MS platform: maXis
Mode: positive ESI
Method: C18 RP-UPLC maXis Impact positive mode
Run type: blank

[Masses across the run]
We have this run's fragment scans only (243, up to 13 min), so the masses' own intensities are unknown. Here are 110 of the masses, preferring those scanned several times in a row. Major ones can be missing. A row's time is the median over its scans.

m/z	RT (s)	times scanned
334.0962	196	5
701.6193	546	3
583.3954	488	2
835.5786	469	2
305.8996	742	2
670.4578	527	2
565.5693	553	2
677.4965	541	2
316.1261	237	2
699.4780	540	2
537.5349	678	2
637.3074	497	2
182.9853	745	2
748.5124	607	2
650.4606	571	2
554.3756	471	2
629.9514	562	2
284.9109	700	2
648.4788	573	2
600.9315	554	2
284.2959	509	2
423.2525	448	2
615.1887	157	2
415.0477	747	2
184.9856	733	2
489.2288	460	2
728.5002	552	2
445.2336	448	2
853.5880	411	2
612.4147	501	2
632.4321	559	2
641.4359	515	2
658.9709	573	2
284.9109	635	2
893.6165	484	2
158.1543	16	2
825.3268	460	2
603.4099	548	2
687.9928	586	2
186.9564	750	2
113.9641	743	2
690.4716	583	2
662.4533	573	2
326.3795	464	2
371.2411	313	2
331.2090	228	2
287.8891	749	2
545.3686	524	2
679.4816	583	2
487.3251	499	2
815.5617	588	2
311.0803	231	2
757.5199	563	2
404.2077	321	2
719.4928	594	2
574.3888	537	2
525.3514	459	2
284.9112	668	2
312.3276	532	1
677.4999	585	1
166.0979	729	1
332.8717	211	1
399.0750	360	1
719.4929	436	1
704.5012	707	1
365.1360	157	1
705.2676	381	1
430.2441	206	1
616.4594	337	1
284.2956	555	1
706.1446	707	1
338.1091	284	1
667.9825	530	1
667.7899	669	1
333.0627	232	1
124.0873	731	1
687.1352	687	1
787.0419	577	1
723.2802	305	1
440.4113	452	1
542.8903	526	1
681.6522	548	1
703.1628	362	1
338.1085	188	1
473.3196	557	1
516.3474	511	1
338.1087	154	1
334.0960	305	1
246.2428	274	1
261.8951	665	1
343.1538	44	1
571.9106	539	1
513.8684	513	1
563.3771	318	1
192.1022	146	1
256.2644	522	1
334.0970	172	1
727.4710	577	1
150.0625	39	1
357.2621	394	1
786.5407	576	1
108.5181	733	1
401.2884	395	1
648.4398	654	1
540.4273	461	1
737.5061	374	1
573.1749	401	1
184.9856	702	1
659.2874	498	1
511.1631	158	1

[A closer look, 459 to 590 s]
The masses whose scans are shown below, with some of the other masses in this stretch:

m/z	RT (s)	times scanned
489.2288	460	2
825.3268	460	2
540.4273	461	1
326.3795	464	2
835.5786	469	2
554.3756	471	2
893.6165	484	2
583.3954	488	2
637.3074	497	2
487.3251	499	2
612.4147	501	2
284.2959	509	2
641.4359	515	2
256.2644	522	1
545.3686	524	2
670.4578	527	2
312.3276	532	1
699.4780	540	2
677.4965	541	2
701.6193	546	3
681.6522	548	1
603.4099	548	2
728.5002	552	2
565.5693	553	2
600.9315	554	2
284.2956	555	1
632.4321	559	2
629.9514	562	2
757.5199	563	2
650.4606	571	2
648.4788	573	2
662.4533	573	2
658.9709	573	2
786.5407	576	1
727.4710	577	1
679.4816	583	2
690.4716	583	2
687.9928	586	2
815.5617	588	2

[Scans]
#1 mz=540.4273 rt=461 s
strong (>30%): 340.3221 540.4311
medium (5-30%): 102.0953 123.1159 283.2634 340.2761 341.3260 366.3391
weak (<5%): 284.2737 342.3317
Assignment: Ion C31H58NO6+, likely [M+H]+ of C31H57NO6; structure open. Likely class: Fatty Acyls.
Fragment ions: m/z 123.1159 C9H15+; m/z 283.2634 C18H35O2+; m/z 340.3221 C21H42NO2+; m/z 366.3391 C23H44NO2+; m/z 540.4311 C31H58NO6+ precursor
Possible structures for C31H57NO6 [M+H]+ (probability): CCCCCCCCCCCCCCCC(=O)OCCN1C(C)(C)CC(OC(=O)CCC(=O)O)CC1(C)C (in silico) 23%; something else 77%

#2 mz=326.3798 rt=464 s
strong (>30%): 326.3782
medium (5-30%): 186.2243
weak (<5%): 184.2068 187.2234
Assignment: Ion formula C22H48N+; adduct and structure open. This scan alone may not settle the call.

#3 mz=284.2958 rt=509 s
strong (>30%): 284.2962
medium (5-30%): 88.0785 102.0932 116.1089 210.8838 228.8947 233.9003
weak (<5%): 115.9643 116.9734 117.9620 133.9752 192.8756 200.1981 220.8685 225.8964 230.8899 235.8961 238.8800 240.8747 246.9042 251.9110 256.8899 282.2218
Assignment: Likely inorganic or metal-containing ion.

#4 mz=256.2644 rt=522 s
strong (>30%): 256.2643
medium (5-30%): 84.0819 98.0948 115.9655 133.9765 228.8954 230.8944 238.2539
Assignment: Ion formula C16H34NO+; adduct and structure open. This scan alone may not settle the call.

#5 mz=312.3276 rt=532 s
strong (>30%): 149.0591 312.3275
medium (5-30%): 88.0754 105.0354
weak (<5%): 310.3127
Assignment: Ion formula C20H42NO+; adduct and structure open. This scan alone may not settle the call.

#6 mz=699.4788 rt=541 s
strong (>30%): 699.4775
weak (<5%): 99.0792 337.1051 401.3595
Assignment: Tentative composition C38H69NO8P+. The selected precursor is its M+1 isotope peak.

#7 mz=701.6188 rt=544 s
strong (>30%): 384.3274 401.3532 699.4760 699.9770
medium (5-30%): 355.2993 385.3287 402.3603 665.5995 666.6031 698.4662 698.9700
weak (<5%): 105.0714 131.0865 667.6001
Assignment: Tentative composition C44H81N2O4+.
Fragment ions: m/z 105.0714 C8H9+; m/z 131.0865 C10H11+; m/z 384.3274 C26H42NO+; m/z 401.3532 C26H45N2O+; m/z 402.3603 C23H48NO4+; m/z 665.5995 C44H77N2O2+ (loss of 2 H2O)

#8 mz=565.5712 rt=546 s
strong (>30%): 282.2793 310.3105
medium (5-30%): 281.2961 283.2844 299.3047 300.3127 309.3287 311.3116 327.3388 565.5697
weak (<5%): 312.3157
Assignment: Likely N-[2-(hexadecanoylamino)ethyl]octadecanamide, CCCCCCCCCCCCCCCCCC(=O)NCCNC(=O)CCCCCCCCCCCCCCC or a close isomer (C36H72N2O2, [M+H]+). Likely class: Fatty Acyls.
Fragment ions: m/z 281.2961 C18H37N2+; m/z 282.2793 C18H36NO+; m/z 299.3047 C18H39N2O+; m/z 309.3287 C20H41N2+; m/z 310.3105 C20H40NO+; m/z 327.3388 C20H43N2O+; m/z 565.5697 C36H73N2O2+ precursor

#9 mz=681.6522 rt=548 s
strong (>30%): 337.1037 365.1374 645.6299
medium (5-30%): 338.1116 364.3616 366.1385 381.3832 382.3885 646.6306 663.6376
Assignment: Tentative composition C42H85N2O4+.

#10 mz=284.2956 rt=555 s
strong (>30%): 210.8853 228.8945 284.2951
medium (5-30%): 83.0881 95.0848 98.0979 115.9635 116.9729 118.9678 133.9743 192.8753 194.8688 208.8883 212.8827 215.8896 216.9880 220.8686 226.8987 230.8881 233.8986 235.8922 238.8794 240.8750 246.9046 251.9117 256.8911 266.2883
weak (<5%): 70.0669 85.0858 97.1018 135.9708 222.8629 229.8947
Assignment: Likely inorganic or metal-containing ion.

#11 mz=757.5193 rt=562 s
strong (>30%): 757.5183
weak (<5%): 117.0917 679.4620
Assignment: Tentative composition C42H75N2NaO6P+. This ion alone may not settle the call.
Fragment ions: m/z 117.0917 C6H13O2+; m/z 757.5183 C42H75N2NaO6P+ precursor

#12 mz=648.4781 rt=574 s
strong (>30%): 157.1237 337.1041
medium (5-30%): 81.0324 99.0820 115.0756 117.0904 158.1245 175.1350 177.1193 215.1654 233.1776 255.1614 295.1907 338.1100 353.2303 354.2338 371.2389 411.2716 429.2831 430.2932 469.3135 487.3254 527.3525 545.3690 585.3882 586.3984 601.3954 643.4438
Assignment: Tentative formulas, best first: C45H62NO2+ 0.26. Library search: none.

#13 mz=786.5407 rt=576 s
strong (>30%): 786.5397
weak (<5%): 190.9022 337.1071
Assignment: Tentative composition C44H78NNaO7P+. This ion alone may not settle the call.

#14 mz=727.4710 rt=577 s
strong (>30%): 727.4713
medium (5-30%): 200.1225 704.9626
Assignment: Tentative composition C38H73KO8P+. This ion alone may not settle the call.

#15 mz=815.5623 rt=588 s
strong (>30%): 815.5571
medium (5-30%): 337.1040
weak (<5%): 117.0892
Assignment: Tentative composition C46H81NaO8P+. This ion alone may not settle the call.

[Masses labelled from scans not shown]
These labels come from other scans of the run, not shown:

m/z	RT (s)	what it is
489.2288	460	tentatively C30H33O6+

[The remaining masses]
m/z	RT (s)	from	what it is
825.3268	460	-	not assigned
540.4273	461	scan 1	probably C31H57NO6 [M+H]+
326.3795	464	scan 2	probably C22H48N+
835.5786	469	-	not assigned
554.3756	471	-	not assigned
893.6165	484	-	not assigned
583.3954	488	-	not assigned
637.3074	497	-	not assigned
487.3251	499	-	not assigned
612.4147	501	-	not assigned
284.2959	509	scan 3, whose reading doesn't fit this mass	not assigned
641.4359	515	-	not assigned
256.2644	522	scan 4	probably C16H34NO+
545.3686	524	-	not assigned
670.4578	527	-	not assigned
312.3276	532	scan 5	probably C20H42NO+
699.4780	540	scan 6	perhaps an isotope peak of C38H69NO8P+
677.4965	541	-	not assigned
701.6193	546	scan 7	tentatively C44H81N2O4+
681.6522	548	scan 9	tentatively C42H85N2O4+
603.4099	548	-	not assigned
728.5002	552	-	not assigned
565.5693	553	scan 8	likely N-[2-(hexadecanoylamino)ethyl]octadecanamide or an isomer, C36H72N2O2 [M+H]+, usually a lab contaminant
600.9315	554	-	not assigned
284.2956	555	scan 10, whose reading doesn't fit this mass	not assigned
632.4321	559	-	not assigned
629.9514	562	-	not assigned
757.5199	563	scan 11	tentatively C42H75N2NaO6P+
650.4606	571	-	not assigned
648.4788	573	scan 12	not assigned
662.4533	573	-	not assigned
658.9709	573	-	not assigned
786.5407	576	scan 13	tentatively C44H78NNaO7P+
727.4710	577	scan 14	tentatively C38H73KO8P+
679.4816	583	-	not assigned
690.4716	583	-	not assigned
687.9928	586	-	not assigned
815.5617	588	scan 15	tentatively C46H81NaO8P+